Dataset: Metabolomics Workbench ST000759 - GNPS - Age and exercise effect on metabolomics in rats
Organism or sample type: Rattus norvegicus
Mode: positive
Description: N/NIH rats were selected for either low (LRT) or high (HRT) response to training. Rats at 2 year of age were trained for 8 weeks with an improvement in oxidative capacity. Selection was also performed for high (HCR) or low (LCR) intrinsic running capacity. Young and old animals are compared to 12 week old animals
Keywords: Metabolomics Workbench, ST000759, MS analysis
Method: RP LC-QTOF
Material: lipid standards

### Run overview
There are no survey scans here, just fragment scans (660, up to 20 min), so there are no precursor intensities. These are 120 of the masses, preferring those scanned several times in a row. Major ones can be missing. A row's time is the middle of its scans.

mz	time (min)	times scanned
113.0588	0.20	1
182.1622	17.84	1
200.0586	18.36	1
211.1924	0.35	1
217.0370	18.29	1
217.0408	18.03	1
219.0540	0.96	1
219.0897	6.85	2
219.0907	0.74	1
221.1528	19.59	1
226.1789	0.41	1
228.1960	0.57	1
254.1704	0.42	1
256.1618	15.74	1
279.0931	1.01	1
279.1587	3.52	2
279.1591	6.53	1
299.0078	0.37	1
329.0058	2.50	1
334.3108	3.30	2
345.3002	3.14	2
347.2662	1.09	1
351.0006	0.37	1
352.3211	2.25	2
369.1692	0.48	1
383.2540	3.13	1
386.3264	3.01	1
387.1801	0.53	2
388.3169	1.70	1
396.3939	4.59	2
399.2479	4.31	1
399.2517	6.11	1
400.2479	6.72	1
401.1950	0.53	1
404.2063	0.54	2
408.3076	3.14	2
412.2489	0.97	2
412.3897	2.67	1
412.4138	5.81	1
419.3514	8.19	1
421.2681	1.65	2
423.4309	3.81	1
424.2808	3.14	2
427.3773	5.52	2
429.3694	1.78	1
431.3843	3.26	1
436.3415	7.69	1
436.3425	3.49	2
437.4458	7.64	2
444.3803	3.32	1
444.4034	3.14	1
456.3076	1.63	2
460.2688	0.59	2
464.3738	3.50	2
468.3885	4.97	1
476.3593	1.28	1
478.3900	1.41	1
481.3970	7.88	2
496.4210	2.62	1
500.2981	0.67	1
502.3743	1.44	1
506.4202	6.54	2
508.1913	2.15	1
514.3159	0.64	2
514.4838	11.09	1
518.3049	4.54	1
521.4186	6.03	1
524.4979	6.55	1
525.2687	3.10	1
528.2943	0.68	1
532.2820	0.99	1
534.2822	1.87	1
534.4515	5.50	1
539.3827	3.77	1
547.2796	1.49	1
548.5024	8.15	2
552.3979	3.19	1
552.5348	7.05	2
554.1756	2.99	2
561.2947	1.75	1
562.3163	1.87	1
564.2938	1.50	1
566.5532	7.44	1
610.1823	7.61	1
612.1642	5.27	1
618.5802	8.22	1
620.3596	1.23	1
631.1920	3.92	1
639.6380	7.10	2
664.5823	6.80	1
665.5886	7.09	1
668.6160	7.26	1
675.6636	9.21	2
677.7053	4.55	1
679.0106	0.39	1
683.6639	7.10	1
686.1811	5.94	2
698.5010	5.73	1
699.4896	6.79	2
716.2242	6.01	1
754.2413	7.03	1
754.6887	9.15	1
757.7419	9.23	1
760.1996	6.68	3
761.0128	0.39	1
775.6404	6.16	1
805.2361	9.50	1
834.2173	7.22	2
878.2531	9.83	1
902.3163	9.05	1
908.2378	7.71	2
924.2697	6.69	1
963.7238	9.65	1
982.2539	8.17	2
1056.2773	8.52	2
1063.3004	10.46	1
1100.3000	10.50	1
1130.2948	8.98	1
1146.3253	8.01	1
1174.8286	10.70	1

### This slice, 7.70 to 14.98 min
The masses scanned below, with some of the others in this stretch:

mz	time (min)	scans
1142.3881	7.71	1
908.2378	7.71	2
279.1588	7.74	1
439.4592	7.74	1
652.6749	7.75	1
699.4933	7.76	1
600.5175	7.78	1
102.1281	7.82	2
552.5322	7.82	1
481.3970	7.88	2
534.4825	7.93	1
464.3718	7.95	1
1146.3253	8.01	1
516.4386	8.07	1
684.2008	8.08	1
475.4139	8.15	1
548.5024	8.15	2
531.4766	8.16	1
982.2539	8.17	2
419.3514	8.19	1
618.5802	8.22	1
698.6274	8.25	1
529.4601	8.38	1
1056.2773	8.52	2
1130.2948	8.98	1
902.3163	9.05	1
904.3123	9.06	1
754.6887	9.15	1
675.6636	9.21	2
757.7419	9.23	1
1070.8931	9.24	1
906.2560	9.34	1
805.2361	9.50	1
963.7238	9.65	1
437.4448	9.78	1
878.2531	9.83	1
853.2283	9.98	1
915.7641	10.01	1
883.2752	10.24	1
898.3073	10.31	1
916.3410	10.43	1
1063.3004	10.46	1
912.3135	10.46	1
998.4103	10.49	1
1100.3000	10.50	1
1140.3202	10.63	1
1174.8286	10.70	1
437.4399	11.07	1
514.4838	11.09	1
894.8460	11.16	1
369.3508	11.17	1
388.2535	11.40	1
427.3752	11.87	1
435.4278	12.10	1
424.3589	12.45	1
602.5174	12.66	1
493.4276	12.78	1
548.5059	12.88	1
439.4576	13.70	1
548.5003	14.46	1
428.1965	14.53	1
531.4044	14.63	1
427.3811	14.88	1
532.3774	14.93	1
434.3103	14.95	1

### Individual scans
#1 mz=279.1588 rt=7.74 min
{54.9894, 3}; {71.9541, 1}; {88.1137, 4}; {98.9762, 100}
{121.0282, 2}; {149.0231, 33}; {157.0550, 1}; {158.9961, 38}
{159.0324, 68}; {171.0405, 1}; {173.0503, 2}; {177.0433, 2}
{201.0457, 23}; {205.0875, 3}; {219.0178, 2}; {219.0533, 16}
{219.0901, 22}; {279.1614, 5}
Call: Reads as calcium adduct ion (CaC10H27N2O4+). Estimated probability 0.73.

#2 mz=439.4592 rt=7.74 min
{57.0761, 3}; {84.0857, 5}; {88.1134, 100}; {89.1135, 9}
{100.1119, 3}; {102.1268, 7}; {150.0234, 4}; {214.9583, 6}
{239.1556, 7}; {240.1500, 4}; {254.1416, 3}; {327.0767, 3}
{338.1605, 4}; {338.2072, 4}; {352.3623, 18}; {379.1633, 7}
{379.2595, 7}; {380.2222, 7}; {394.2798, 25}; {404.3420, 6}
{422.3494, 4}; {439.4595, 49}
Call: Small ions: 102.1268 C6H16N+, 88.1134 C5H14N+. Formula: undetermined. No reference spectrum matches.

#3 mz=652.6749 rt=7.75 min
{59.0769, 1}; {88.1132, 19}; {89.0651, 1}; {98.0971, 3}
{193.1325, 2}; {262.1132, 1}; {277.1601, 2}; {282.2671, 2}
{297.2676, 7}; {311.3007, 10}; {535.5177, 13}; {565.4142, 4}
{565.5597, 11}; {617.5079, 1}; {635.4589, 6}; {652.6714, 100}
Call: Small ions: 98.0971 C6H12N+, 88.1132 C5H14N+. Formula: undetermined. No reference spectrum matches.

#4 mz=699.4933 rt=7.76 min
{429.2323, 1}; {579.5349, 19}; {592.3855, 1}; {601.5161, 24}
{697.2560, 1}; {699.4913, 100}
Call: C37H73NaO8P+; most likely C37H73O8P as [M+Na]+. No structure assigned. Estimated probability 0.80. Likely class: Glycerophospholipids.
Assigned peaks: m/z 579.5349 C35H72NaO4+ (C2HO4P lost) | m/z 601.5161 C37H70NaO4+ (H3PO4 lost) | m/z 699.4913 precursor

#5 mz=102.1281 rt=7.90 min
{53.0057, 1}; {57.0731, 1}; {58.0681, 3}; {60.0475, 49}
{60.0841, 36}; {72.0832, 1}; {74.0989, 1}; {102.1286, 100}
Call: Ion formula probably C6H16N+.

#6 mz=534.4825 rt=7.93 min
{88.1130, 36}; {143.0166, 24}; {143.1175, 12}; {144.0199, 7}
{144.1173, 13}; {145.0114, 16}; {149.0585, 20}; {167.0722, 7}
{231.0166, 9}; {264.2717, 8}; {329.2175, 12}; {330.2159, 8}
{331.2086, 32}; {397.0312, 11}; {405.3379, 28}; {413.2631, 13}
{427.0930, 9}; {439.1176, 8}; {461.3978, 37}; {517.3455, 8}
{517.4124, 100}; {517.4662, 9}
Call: Small ions: 88.1130 C5H14N+. Formula: undetermined. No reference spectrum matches.

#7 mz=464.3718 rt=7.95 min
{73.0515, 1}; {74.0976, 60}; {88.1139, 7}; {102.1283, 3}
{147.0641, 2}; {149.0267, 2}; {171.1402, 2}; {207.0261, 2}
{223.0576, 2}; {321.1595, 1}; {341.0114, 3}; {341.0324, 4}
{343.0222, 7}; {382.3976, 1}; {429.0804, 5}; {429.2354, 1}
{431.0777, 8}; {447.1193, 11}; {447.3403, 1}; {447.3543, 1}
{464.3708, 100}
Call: Ion formula probably C28H50NO4+. Estimated probability 0.76. Likely class: Steroids and steroid derivatives.
Assigned peaks: m/z 74.0976 C4H12N+ | m/z 88.1139 C5H14N+ | m/z 102.1283 C6H16N+ | m/z 464.3708 precursor

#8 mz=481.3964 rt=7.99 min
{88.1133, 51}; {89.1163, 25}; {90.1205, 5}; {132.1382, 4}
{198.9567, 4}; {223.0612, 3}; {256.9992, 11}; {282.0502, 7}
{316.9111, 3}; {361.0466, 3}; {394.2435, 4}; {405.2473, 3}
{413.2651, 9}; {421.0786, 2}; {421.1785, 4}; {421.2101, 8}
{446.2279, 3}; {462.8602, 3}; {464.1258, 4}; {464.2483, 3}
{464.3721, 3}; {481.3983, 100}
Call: Ion formula probably C28H53N2O4+. This ion alone may not settle the call.

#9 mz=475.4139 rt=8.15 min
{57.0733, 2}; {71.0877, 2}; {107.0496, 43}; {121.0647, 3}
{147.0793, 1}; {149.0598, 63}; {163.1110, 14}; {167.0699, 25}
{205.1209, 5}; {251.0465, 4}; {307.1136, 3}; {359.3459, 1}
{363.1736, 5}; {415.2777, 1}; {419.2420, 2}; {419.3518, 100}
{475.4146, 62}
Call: [M+H]+ of C31H54O3; a weak lead is octadecyl 3-(3-tert-butyl-4-hydroxyphenyl)propanoate, CCCCCCCCCCCCCCCCCCOC(=O)CCc1ccc(O)c(C(C)(C)C)c1 or something close to it. Estimated probability 0.58. Likely class: Fatty Acyls.
Assigned peaks: m/z 107.0496 C7H7O+ | m/z 149.0598 C9H9O2+ | m/z 163.1110 C11H15O+ | m/z 167.0699 C9H11O3+ | m/z 205.1209 C13H17O2+ | m/z 419.3518 C27H47O3+ (C4H8 lost) | m/z 475.4146 precursor

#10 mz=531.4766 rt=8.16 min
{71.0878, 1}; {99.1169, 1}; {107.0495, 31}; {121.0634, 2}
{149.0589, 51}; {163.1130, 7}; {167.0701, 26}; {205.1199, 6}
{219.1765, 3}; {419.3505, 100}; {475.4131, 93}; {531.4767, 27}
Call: [M+H]+ of C35H62O3; probably Irganox 1076, CCCCCCCCCCCCCCCCCCOC(=O)CCc1cc(C(C)(C)C)c(O)c(C(C)(C)C)c1 or a near isomer. Estimated probability 0.77. Likely class: Fatty Acyls.
Assigned peaks: m/z 107.0495 C7H7O+ | m/z 149.0589 C9H9O2+ | m/z 163.1130 C11H15O+ | m/z 167.0701 C9H11O3+ | m/z 419.3505 C27H47O3+ (C8H16 lost) | m/z 475.4131 C31H55O3+ (C4H8 lost) | m/z 531.4767 precursor

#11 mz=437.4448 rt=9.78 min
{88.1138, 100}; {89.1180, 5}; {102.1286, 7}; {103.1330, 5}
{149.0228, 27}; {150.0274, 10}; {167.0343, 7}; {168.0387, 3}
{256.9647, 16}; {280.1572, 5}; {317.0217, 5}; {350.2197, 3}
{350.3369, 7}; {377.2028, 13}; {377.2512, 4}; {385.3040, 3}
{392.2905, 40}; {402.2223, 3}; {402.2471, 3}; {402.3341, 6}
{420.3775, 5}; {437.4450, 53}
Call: Small ions: 102.1286 C6H16N+, 88.1138 C5H14N+. Formula: undetermined. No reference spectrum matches.

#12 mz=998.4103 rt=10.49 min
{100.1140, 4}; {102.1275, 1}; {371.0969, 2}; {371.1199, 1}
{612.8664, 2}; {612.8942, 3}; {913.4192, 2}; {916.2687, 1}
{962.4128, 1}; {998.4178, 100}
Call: Small ions: 102.1275 C6H16N+, 100.1140 C6H14N+. Formula: undetermined. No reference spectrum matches.

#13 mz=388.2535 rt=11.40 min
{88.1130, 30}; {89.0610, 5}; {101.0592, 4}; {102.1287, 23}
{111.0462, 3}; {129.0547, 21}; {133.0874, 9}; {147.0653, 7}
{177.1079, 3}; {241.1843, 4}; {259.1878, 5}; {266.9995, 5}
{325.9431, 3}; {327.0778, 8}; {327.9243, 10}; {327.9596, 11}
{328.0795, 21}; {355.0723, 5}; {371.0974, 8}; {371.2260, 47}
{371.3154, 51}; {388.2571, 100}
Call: Neutral losses: NH3 to 371.2260. Small ions: 102.1287 C6H16N+, 89.0610 C4H9O2+, 88.1130 C5H14N+. Formula: undetermined. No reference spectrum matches.

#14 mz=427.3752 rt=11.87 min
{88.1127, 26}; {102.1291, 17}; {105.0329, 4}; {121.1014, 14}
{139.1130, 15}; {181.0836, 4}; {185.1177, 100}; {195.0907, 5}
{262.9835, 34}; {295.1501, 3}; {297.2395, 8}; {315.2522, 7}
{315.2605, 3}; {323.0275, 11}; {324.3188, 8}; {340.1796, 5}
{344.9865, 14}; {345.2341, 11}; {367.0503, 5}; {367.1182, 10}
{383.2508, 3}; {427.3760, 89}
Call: C26H51O4+; most likely C26H50O4 as [M+H]+. No structure assigned. Estimated probability 0.94. Likely class: Fatty Acyls.
Assigned peaks: m/z 105.0329 C7H5O+ | m/z 121.1014 C9H13+ | m/z 139.1130 C9H15O+ | m/z 185.1177 C10H17O3+ | m/z 297.2395 C18H33O3+ (C8H18O lost) | m/z 315.2522 C18H35O4+ (C8H16 lost) | m/z 427.3760 precursor

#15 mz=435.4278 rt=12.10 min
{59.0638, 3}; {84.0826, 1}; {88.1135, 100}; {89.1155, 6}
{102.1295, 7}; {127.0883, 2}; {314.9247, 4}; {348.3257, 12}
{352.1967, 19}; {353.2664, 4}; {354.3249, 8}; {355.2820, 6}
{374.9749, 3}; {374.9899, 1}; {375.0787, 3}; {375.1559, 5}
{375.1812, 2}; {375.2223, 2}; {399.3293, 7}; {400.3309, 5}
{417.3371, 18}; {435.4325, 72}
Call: Small ions: 102.1295 C6H16N+, 88.1135 C5H14N+. Tentative formulas, best first: C28H55N2O+ 0.14. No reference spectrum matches.

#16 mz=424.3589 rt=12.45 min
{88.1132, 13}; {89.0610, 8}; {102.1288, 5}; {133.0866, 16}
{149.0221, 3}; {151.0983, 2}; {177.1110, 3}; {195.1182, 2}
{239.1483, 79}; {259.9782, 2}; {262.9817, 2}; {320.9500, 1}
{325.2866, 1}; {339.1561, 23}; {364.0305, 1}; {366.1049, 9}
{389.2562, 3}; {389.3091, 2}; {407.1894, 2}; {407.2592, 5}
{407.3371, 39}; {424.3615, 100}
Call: [M+NH4]+ of C22H46O6; a weak lead is Laureth-5, CCCCCCCCCCCCOCCOCCOCCOCCOCCO or something close to it. Estimated probability 0.66. Likely class: Organooxygen compounds. This scan alone may not settle the call.
Assigned peaks: m/z 239.1483 C10H23O6+ (C12H27N lost) | m/z 407.3371 C22H47O6+ (NH3 lost) | m/z 424.3615 precursor

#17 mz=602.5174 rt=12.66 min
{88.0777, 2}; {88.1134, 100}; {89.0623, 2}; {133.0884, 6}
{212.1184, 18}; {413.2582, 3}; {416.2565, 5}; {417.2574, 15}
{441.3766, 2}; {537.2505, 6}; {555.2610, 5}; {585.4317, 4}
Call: Small ions: 88.1134 C5H14N+. Tentative formulas, best first: C38H68NO4+ 0.09. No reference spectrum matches.

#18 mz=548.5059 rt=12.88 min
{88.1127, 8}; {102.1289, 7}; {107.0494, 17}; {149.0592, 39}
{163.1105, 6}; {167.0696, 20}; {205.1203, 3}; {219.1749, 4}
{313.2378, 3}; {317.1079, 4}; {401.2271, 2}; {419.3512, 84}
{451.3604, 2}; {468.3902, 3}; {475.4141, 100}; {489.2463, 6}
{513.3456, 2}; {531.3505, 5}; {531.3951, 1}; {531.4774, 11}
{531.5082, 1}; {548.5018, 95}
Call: [M+NH4]+ of C35H62O3; probably Irganox 1076, CCCCCCCCCCCCCCCCCCOC(=O)CCc1cc(C(C)(C)C)c(O)c(C(C)(C)C)c1 or a near isomer. Estimated probability 0.89. Likely class: Fatty Acyls.
Chance of each structure for C35H62O3 [M+NH4]+: Irganox 1076, CCCCCCCCCCCCCCCCCCOC(=O)CCc1cc(C(C)(C)C)c(O)c(C(C)(C)C)c1: 41% | not listed: 59%
Assigned peaks: m/z 107.0494 C7H7O+ | m/z 149.0592 C9H9O2+ | m/z 163.1105 C11H15O+ | m/z 167.0696 C9H11O3+ | m/z 419.3512 C27H47O3+ (C8H19N lost) | m/z 475.4141 C31H55O3+ (C4H11N lost) | m/z 531.4774 C35H63O3+ (NH3 lost) | m/z 548.5018 precursor

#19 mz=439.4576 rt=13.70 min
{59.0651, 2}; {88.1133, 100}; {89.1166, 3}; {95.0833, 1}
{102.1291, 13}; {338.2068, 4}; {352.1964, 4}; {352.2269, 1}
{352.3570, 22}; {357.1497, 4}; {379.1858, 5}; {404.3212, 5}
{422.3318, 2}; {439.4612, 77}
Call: Ion formula probably C28H59N2O+. This scan alone may not settle the call. Estimated probability 0.69.
Assigned peaks: m/z 88.1133 C5H14N+ | m/z 102.1291 C6H16N+ | m/z 352.3570 C23H46NO+ (C5H13N lost) | m/z 439.4612 precursor

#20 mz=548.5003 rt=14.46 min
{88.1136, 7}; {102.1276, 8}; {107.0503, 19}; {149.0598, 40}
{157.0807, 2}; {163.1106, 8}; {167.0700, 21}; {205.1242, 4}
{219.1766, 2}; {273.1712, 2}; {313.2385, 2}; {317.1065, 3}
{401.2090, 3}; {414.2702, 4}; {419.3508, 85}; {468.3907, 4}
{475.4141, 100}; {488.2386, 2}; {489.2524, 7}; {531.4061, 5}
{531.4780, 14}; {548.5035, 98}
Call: [M+NH4]+ of C35H62O3; probably Irganox 1076, CCCCCCCCCCCCCCCCCCOC(=O)CCc1cc(C(C)(C)C)c(O)c(C(C)(C)C)c1 or a near isomer. Estimated probability 0.86. Likely class: Fatty Acyls.
Chance of each structure for C35H62O3 [M+NH4]+: Irganox 1076, CCCCCCCCCCCCCCCCCCOC(=O)CCc1cc(C(C)(C)C)c(O)c(C(C)(C)C)c1: 38% | octadecyl 3-(2,3-ditert-butyl-4-hydroxyphenyl)propanoate, CCCCCCCCCCCCCCCCCCOC(=O)CCc1ccc(O)c(C(C)(C)C)c1C(C)(C)C: 3% | not listed: 59%
Assigned peaks: m/z 107.0503 C7H7O+ | m/z 149.0598 C9H9O2+ | m/z 163.1106 C11H15O+ | m/z 167.0700 C9H11O3+ | m/z 205.1242 C13H17O2+ | m/z 419.3508 C27H47O3+ (C8H19N lost) | m/z 475.4141 C31H55O3+ (C4H11N lost) | m/z 531.4780 C35H63O3+ (NH3 lost) | m/z 548.5035 precursor

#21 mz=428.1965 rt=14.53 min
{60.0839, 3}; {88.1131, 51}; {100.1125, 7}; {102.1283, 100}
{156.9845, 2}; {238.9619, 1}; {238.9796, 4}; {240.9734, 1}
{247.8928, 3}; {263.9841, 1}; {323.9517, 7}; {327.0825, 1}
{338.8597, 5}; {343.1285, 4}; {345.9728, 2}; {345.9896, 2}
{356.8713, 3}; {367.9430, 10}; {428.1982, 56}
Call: Small ions: 102.1283 C6H16N+, 100.1125 C6H14N+, 88.1131 C5H14N+. Tentative formulas, best first: C24H31NO4P+ 0.19. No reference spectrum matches.

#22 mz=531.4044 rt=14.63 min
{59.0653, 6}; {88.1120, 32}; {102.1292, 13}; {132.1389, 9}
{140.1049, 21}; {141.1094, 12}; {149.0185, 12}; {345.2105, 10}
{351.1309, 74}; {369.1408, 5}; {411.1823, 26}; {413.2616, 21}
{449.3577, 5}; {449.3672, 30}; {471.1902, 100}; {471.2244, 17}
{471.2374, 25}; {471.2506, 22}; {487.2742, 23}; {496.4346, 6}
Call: Small ions: 132.1389 C7H18NO+, 102.1292 C6H16N+, 88.1120 C5H14N+. Formula: undetermined. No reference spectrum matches.

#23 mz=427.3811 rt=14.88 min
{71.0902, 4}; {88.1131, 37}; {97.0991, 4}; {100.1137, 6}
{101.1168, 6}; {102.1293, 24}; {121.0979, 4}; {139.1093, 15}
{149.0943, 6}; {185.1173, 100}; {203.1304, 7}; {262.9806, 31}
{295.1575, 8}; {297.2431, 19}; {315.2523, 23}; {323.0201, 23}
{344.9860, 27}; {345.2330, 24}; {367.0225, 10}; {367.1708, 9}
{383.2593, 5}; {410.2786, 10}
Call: Small ions: 102.1293 C6H16N+, 100.1137 C6H14N+, 88.1131 C5H14N+. Formula: undetermined. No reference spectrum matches.

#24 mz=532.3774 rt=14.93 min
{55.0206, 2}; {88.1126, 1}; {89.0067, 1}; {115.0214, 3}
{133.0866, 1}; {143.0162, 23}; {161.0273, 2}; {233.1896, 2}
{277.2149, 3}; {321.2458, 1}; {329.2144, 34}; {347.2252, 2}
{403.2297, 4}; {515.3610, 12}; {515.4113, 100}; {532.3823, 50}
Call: Ion formula probably C28H54NO8+.

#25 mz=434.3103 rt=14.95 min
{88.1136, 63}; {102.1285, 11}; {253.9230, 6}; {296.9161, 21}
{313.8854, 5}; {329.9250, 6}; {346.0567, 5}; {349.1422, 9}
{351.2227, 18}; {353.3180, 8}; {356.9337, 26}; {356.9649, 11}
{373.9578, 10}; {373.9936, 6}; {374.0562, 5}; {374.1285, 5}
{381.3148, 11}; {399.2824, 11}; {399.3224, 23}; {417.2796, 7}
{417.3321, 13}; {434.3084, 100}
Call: Small ions: 102.1285 C6H16N+, 88.1136 C5H14N+. Formula: undetermined. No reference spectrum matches.

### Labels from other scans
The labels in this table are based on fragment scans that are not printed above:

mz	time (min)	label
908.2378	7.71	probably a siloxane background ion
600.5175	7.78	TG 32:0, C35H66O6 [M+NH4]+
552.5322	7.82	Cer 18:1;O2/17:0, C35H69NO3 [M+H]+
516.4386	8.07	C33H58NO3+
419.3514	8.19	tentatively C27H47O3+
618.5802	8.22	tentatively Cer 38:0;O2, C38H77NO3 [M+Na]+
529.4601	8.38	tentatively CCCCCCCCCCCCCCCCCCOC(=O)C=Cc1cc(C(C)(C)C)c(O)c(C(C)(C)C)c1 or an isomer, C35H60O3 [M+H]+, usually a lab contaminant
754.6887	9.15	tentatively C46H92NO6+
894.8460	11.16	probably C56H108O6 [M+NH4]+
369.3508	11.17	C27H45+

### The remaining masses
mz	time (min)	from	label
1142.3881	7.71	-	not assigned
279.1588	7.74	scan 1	probably a calcium adduct ion
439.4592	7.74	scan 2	not assigned
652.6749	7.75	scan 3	not assigned
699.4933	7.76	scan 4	probably C37H73O8P [M+Na]+
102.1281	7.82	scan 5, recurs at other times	tentatively C6H16N+ (perhaps background, or a peak's tail)
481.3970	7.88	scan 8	tentatively C28H53N2O4+
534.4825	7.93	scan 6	not assigned
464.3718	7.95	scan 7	tentatively C28H50NO4+
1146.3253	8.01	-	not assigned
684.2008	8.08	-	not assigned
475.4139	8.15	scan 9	tentatively octadecyl 3-(3-tert-butyl-4-hydroxyphenyl)propanoate or an isomer, C31H54O3 [M+H]+, usually a lab contaminant
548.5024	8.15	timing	probably [M+NH4]+ of the molecule that gives 531.4766 (likely Irganox 1076 or an isomer), usually a lab contaminant
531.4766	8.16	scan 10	likely Irganox 1076 or an isomer, C35H62O3 [M+H]+, usually a lab contaminant
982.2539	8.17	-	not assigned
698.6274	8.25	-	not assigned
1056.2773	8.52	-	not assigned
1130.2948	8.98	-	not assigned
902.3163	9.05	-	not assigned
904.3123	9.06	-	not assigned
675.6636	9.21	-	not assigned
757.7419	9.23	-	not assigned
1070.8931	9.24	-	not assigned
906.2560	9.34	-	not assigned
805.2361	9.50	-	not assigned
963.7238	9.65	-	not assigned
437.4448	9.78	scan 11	not assigned
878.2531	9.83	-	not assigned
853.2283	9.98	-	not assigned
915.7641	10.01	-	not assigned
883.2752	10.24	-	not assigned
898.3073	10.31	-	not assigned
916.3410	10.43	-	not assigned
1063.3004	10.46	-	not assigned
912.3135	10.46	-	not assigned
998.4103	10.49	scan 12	not assigned
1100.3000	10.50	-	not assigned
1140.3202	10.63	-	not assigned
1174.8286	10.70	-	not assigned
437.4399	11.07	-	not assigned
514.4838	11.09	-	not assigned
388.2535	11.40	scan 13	not assigned
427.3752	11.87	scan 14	probably C26H50O4 [M+H]+
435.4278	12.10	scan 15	not assigned
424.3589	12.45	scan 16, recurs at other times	tentatively Laureth-5 or an isomer, C22H46O6 [M+NH4]+, usually a lab contaminant (perhaps background, or a peak's tail)
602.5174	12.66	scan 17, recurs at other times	not assigned (perhaps background, or a peak's tail)
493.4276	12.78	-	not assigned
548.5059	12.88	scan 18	likely Irganox 1076 or an isomer, C35H62O3 [M+NH4]+, usually a lab contaminant
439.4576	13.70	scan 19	tentatively C28H59N2O+
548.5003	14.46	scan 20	likely Irganox 1076 or an isomer, C35H62O3 [M+NH4]+, usually a lab contaminant
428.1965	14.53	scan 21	not assigned
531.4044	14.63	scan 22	not assigned
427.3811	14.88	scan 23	not assigned
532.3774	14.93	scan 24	tentatively C28H54NO8+
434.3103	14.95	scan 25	not assigned

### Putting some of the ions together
- At 8.16 min, 2 masses probably come from one molecule, likely Irganox 1076 or an isomer (C35H62O3), usually a lab contaminant: 531.4766 [M+H]+ and 548.5024 [M+NH4]+.